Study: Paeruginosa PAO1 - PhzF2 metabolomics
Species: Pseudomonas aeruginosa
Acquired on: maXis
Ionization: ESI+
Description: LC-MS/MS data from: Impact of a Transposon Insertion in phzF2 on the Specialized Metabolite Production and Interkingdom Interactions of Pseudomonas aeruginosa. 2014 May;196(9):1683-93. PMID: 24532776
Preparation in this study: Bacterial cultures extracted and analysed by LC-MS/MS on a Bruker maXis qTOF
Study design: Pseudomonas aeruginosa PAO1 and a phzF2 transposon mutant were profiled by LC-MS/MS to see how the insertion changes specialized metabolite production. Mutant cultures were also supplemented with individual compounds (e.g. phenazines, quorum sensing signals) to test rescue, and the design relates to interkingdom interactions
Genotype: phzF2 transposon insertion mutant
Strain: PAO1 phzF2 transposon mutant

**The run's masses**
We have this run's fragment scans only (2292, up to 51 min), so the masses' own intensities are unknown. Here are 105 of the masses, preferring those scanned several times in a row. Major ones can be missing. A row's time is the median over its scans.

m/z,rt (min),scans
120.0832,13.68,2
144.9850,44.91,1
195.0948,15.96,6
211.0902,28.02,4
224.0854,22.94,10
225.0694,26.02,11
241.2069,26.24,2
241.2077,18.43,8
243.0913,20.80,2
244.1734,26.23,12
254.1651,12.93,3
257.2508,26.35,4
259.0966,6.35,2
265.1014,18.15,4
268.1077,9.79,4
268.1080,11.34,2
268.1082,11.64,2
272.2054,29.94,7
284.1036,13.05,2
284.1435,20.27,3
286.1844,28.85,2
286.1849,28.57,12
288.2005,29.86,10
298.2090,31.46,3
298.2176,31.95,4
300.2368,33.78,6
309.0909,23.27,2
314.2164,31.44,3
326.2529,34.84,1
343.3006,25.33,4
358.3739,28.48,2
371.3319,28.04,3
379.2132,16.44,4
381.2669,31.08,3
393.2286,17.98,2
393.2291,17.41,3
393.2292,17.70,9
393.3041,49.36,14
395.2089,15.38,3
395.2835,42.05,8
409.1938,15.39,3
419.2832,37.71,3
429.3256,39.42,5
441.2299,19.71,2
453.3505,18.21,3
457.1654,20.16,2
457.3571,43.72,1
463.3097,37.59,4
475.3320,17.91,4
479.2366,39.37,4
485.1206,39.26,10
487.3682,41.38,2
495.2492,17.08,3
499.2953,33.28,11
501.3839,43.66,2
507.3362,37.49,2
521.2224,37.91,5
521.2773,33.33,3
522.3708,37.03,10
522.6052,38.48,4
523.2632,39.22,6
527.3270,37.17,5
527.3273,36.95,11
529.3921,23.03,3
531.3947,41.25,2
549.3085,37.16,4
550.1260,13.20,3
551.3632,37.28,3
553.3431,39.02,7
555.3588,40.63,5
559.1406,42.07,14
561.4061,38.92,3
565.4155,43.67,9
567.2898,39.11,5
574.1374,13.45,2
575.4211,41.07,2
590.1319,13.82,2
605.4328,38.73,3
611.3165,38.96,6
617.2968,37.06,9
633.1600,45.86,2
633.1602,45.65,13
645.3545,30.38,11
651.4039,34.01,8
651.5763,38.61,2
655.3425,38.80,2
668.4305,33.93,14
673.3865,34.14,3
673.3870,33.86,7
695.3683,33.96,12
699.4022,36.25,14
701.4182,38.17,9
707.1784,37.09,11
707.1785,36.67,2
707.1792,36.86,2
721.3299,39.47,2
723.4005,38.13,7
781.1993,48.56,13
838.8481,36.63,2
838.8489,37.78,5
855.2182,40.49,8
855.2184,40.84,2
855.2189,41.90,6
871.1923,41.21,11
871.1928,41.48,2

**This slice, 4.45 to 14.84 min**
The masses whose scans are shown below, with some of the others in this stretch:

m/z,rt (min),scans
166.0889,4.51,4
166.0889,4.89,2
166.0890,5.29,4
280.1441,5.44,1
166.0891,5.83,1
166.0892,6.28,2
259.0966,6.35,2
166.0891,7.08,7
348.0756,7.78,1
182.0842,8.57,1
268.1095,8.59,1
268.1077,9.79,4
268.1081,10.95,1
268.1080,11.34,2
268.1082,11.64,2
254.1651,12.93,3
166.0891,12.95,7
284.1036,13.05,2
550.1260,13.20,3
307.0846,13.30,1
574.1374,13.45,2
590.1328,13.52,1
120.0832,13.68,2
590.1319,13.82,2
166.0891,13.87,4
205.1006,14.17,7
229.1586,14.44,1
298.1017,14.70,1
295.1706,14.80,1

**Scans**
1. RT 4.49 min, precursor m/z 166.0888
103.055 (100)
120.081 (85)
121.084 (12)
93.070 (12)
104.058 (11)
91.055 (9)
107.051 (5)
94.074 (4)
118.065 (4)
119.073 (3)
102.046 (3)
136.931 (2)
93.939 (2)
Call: [M+H]+ of C9H11NO2; best candidate, uncertain: Phenylalanine, NC(Cc1ccccc1)C(=O)O. Estimated probability 0.51.
Peaks: 91.055 C7H7+; 93.070 C7H9+; 103.055 C8H7+; 118.065 C8H8N+; 120.081 C8H10N+
Structure candidates for C9H11NO2 [M+H]+, most likely first: Phenylalanine, NC(Cc1ccccc1)C(=O)O 51%; none of these 49%

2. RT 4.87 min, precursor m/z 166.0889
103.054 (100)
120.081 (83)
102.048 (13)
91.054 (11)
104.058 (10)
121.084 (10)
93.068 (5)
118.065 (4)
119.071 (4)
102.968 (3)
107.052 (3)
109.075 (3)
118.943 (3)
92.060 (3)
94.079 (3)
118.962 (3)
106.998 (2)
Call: Tentatively Phenylalanine, NC(Cc1ccccc1)C(=O)O or a related isomer (C9H11NO2, [M+H]+). Estimated probability 0.53.
Peaks: 91.054 C7H7+; 103.054 C8H7+; 118.065 C8H8N+; 120.081 C8H10N+
Structure candidates for C9H11NO2 [M+H]+, most likely first: Phenylalanine, NC(Cc1ccccc1)C(=O)O 18%; none of these 82%

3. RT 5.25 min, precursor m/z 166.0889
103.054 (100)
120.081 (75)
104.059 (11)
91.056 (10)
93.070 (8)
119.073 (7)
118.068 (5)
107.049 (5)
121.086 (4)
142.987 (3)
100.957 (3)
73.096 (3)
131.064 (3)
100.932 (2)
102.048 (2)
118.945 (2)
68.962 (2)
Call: Ion formula probably C9H12NO2+. This scan alone may not settle the call. Estimated probability 0.72.
Peaks: 93.070 C7H9+; 103.054 C8H7+; 107.049 C7H7O+; 120.081 C8H10N+
Structure candidates for C9H11NO2 [M+H]+, most likely first: Phenylalanine, NC(Cc1ccccc1)C(=O)O 43%; none of these 57%

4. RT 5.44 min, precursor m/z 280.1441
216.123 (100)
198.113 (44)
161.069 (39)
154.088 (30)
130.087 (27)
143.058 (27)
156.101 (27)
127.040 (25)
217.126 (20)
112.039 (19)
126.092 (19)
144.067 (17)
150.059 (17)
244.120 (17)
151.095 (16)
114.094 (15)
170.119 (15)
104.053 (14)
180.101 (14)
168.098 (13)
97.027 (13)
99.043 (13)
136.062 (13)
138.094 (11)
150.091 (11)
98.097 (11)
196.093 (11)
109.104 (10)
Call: Mass differences fit 2 H2O to 244.120. Small ions: 98.097 C6H12N+.

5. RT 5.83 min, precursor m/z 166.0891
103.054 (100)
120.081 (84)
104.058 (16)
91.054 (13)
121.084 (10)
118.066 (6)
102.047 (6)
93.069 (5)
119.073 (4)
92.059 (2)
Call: Tentatively Phenylalanine, NC(Cc1ccccc1)C(=O)O or a related isomer (C9H11NO2, [M+H]+). Estimated probability 0.54.
Peaks: 91.054 C7H7+; 93.069 C7H9+; 103.054 C8H7+; 118.066 C8H8N+; 120.081 C8H10N+
Structure candidates for C9H11NO2 [M+H]+, most likely first: Phenylalanine, NC(Cc1ccccc1)C(=O)O 18%; none of these 82%

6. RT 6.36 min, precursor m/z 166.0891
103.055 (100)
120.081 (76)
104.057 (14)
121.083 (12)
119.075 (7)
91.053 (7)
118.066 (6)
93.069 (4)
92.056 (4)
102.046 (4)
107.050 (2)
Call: Tentatively Phenylalanine, NC(Cc1ccccc1)C(=O)O or a related isomer (C9H11NO2, [M+H]+). Estimated probability 0.53.
Peaks: 91.053 C7H7+; 93.069 C7H9+; 103.055 C8H7+; 118.066 C8H8N+; 120.081 C8H10N+
Structure candidates for C9H11NO2 [M+H]+, most likely first: Phenylalanine, NC(Cc1ccccc1)C(=O)O 18%; none of these 82%

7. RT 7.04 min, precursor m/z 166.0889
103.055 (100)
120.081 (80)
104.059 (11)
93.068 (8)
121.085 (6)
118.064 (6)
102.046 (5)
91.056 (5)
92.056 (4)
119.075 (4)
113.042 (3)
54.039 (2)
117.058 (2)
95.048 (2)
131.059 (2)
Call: Tentatively Phenylalanine, NC(Cc1ccccc1)C(=O)O or a related isomer (C9H11NO2, [M+H]+). Estimated probability 0.53.
Peaks: 93.068 C7H9+; 103.055 C8H7+; 118.064 C8H8N+; 120.081 C8H10N+
Structure candidates for C9H11NO2 [M+H]+, most likely first: Phenylalanine, NC(Cc1ccccc1)C(=O)O 18%; none of these 82%

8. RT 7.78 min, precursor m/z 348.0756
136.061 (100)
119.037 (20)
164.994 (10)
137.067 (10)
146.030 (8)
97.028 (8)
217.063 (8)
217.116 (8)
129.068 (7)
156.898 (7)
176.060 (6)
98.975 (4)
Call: Tentatively 3'-AMP, Nc1ncnc2c1ncn2C1OC(CO)C(OP(=O)(O)O)C1O or a related isomer (C10H14N5O7P, [M+H]+). Estimated probability 0.62.
Peaks: 97.028 C5H5O2+

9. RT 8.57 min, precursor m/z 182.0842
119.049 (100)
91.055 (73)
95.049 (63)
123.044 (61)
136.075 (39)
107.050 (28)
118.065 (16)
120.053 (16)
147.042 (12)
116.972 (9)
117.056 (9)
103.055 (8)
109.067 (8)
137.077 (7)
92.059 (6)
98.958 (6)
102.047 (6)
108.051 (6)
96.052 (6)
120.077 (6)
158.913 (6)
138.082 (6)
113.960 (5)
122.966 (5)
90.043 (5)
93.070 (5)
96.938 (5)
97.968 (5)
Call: [M+H]+ of C9H11NO3, probably Tyrosine, NC(Cc1ccc(O)cc1)C(=O)O. Estimated probability 0.87. Likely class: Carboxylic acids and derivatives.
Peaks: 91.055 C7H7+ benzyl/tropylium; 93.070 C7H9+; 95.049 C6H7O+ from *c1ccc(O)cc1; 103.055 C8H7+; 107.050 C7H7O+ hydroxybenzyl; 117.056 C5H9O3+; 118.065 C8H8N+; 119.049 C8H7O+; 123.044 C7H7O2+; 136.075 C8H10NO+ tyrosine immonium
Structure candidates for C9H11NO3 [M+H]+, most likely first: Tyrosine, NC(Cc1ccc(O)cc1)C(=O)O 87%; none of these 13%

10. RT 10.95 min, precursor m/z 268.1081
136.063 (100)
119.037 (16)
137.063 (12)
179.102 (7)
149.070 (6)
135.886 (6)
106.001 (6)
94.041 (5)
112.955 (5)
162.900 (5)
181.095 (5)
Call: [M+H]+ of C10H13N5O4, probably Adenosine, Nc1ncnc2c1ncn2C1OC(CO)C(O)C1O. Estimated probability 0.73.
Peaks: 94.041 C4H4N3+; 136.063 C5H6N5+ protonated adenine
Structure candidates for C10H13N5O4 [M+H]+, most likely first: Adenosine, Nc1ncnc2c1ncn2C1OC(CO)C(O)C1O 73%; none of these 27%

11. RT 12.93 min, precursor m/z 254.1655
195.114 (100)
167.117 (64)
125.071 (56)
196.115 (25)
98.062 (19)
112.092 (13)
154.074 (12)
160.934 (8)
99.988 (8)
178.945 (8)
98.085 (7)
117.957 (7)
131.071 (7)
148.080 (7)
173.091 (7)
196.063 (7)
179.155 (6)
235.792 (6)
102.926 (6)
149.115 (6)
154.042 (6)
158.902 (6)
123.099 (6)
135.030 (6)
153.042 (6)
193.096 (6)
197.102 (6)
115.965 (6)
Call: Tentatively Verpacamide A, NC(N)=NCCCC1NC(=O)C2CCCN2C1=O or a related isomer (C11H19N5O2, [M+H]+). Estimated probability 0.62. Likely class: Carboxylic acids and derivatives. This scan alone may not settle the call.
Peaks: 125.071 C6H9N2O+; 135.030 C5H3N4O+; 153.042 C5H5N4O2+; 154.074 C5H8N5O+; 167.117 C9H15N2O+; 195.114 C10H15N2O2+; 197.102 C8H13N4O2+

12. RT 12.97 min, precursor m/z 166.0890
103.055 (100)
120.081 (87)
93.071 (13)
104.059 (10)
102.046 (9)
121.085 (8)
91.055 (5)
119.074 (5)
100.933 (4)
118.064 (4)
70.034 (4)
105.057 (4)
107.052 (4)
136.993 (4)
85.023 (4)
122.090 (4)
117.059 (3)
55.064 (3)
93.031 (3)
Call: Small ions: 93.071 C7H9+, 91.055 C7H7+.

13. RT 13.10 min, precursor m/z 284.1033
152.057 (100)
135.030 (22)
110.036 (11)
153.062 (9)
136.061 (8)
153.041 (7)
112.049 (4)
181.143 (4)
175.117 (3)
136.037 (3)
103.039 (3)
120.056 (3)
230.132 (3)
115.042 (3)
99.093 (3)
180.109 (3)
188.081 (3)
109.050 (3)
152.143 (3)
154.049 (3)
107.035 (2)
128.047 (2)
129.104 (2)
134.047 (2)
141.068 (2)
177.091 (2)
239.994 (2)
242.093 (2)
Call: Tentatively Guanosine, Nc1nc2c(ncn2C2OC(CO)C(O)C2O)c(=O)[nH]1 or a related isomer (C10H13N5O5, [M+H]+). Estimated probability 0.59.
Peaks: 152.057 C5H6N5O+; 153.041 C5H5N4O2+
Structure candidates for C10H13N5O5 [M+H]+, most likely first: Guanosine, Nc1nc2c(ncn2C2OC(CO)C(O)C2O)c(=O)[nH]1 35%; none of these 65%

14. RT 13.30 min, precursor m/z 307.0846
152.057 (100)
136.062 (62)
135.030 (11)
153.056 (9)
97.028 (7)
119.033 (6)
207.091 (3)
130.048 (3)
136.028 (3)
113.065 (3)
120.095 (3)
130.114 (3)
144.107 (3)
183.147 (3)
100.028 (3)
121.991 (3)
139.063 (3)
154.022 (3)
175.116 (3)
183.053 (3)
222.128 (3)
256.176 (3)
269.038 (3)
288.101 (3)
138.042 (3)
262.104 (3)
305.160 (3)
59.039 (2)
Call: Formula candidates: C16H11N4O3+, score 0.12.

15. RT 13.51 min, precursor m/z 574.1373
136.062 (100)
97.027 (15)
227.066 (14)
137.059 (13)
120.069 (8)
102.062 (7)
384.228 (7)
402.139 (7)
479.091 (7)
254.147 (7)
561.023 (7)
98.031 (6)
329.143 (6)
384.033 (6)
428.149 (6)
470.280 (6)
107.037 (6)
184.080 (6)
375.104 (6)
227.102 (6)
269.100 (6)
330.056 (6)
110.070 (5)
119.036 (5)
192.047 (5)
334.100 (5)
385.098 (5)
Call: Ion formula probably C19H25N7O12P+. This scan alone may not settle the call. Estimated probability 0.73.
Peaks: 110.070 C5H8N3+; 479.091 C14H20N6O11P+
Structure candidates for C19H24N7O12P [M+H]+, most likely first: Nc1ncnc2c1ncn2C1OC(CO)C(OP(=O)(O)OCC2OC(n3ccc(=O)[nH]c3=O)C(O)C2O)C1O 10%; Uridylyladenosine, Nc1ncnc2c1ncn2C1OC(COP(=O)(O)OC2C(CO)OC(n3ccc(=O)[nH]c3=O)C2O)C(O)C1O 4%; none of these 86%

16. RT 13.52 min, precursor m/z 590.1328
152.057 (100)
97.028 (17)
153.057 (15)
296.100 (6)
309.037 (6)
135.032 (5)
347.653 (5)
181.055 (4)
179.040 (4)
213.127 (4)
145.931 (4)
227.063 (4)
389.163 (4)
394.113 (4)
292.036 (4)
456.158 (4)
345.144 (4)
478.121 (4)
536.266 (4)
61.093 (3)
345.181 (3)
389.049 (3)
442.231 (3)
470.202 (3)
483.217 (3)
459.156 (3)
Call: C19H25N7O13P+; most likely C19H24N7O13P as [M+H]+. No structure assigned. Estimated probability 0.90. Likely class: Purine nucleotides.
Peaks: 97.028 C5H5O2+
Structure candidates for C19H24N7O13P [M+H]+, most likely first: Nc1nc2c(ncn2C2OC(CO)C(OP(=O)(O)OCC3OC(n4ccc(=O)[nH]c4=O)C(O)C3O)C2O)c(=O)[nH]1 10%; N=c1nc(O)c2ncn(C3OC(COP(=O)(O)OC4C(O)C(CO)OC4n4ccc(O)nc4=O)C(O)C3O)c2[nH]1 6%; Nc1nc2c(ncn2C2OC(COP(=O)(O)OC3C(CO)OC(n4ccc(=O)[nH]c4=O)C3O)C(O)C2O)c(=O)[nH]1 5%; Nc1nc2c(ncn2C2OC(COP(=O)(O)OCC3OC(n4ccc(=O)[nH]c4=O)C(O)C3O)C(O)C2O)c(=O)[nH]1 4%; none of these 75%

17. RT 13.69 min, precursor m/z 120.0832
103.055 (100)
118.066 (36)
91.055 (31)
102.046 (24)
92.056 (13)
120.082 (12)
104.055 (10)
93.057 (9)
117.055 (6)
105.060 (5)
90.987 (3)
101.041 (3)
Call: Mass differences fit NH3 to 103.055. Small ions: 118.066 C8H8N+, 103.055 C8H7+, 91.055 C7H7+.

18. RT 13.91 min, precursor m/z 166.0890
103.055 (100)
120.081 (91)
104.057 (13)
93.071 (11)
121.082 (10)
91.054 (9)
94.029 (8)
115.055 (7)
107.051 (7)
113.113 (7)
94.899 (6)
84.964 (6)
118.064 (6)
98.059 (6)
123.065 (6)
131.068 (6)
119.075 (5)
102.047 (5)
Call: [M+H]+ of C9H11NO2; probably Phenylalanine, NC(Cc1ccccc1)C(=O)O or a near isomer. Estimated probability 0.71. Likely class: Carboxylic acids and derivatives.
Peaks: 91.054 C7H7+; 93.071 C7H9+; 94.029 C5H4NO+; 98.059 C5H8NO+; 103.055 C8H7+; 118.064 C8H8N+; 120.081 C8H10N+
Structure candidates for C9H11NO2 [M+H]+, most likely first: Phenylalanine, NC(Cc1ccccc1)C(=O)O 45%; none of these 55%

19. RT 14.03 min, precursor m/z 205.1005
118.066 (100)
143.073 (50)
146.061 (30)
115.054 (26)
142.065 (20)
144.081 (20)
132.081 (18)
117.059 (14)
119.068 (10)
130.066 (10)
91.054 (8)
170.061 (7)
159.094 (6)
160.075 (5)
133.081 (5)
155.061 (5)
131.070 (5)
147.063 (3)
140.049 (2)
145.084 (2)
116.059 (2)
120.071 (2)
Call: [M+H]+ of C11H12N2O2, probably Tryptophan, NC(Cc1c[nH]c2ccccc12)C(=O)O. Estimated probability 0.71. Likely class: Indoles and derivatives.
Peaks: 91.054 C7H7+; 115.054 C9H7+; 118.066 C8H8N+ from *c1c[nH]c2ccccc12; 130.066 C9H8N+ indolylmethyl (quinolinium); 132.081 C9H10N+ from *Cc1c[nH]c2ccccc12; 142.065 C10H8N+; 144.081 C10H10N+; 146.061 C9H8NO+; 155.061 C10H7N2+; 160.075 C10H10NO+; 170.061 C11H8NO+
Structure candidates for C11H12N2O2 [M+H]+, most likely first: Tryptophan, NC(Cc1c[nH]c2ccccc12)C(=O)O 71%; none of these 29%

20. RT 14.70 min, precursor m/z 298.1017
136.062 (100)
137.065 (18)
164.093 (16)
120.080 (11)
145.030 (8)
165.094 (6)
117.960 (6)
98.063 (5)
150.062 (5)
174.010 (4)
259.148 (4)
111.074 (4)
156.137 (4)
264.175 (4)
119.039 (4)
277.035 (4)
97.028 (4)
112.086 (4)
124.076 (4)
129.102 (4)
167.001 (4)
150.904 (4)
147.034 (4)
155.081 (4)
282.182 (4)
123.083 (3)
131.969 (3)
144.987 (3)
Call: Ion formula probably C11H16N5O3S+. This scan alone may not settle the call. Estimated probability 0.69.
Peaks: 117.960 C2NO3S+; 120.080 C8H10N+; 136.062 C5H6N5+; 164.093 C7H10N5+
Structure candidates for C11H15N5O3S [M+H]+, most likely first: 5'-methylthioadenosine, CSCC1OC(n2cnc3c(N)ncnc32)C(O)C1O 7%; CSC1C(O)C(CO)OC1n1cnc2c(N)ncnc21 3%; none of these 90%

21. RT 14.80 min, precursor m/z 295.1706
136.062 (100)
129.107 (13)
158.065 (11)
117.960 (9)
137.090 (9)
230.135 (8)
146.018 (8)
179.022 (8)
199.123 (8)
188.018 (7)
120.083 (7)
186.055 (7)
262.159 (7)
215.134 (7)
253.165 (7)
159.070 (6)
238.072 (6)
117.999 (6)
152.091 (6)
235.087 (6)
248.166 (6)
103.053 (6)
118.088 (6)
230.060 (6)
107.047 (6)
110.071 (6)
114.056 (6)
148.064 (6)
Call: Small ions: 118.088 C5H12NO2+.

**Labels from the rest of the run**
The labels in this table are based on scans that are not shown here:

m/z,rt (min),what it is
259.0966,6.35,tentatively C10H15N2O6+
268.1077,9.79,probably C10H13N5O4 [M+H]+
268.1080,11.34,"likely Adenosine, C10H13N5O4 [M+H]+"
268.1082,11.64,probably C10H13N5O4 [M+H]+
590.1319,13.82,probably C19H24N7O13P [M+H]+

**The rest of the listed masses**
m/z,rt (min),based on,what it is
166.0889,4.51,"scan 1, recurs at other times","tentatively Phenylalanine, C9H11NO2 [M+H]+ (perhaps background, or a peak's tail)"
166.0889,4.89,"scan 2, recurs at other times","tentatively Phenylalanine or an isomer, C9H11NO2 [M+H]+ (perhaps background, or a peak's tail)"
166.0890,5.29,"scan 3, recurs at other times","tentatively C9H12NO2+ (perhaps background, or a peak's tail)"
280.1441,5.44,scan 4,unknown
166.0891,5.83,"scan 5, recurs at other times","tentatively Phenylalanine or an isomer, C9H11NO2 [M+H]+ (perhaps background, or a peak's tail)"
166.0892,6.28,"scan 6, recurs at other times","tentatively Phenylalanine or an isomer, C9H11NO2 [M+H]+ (perhaps background, or a peak's tail)"
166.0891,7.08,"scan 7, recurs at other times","tentatively Phenylalanine or an isomer, C9H11NO2 [M+H]+ (perhaps background, or a peak's tail)"
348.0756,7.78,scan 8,"tentatively 3'-AMP or an isomer, C10H14N5O7P [M+H]+"
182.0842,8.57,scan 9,"likely Tyrosine, C9H11NO3 [M+H]+"
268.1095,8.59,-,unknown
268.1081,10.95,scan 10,"likely Adenosine, C10H13N5O4 [M+H]+"
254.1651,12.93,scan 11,"tentatively Verpacamide A or an isomer, C11H19N5O2 [M+H]+"
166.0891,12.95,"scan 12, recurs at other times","unknown (perhaps background, or a peak's tail)"
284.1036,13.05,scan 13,"tentatively Guanosine or an isomer, C10H13N5O5 [M+H]+"
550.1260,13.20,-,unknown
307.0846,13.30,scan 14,unknown
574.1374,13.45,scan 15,tentatively C19H25N7O12P+
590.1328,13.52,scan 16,probably C19H24N7O13P [M+H]+
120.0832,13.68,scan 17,unknown
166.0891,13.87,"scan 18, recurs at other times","likely Phenylalanine or an isomer, C9H11NO2 [M+H]+ (perhaps background, or a peak's tail)"
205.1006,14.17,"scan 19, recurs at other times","likely Tryptophan, C11H12N2O2 [M+H]+ (perhaps background, or a peak's tail)"
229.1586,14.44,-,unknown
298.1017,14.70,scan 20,tentatively C11H16N5O3S+
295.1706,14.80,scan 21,unknown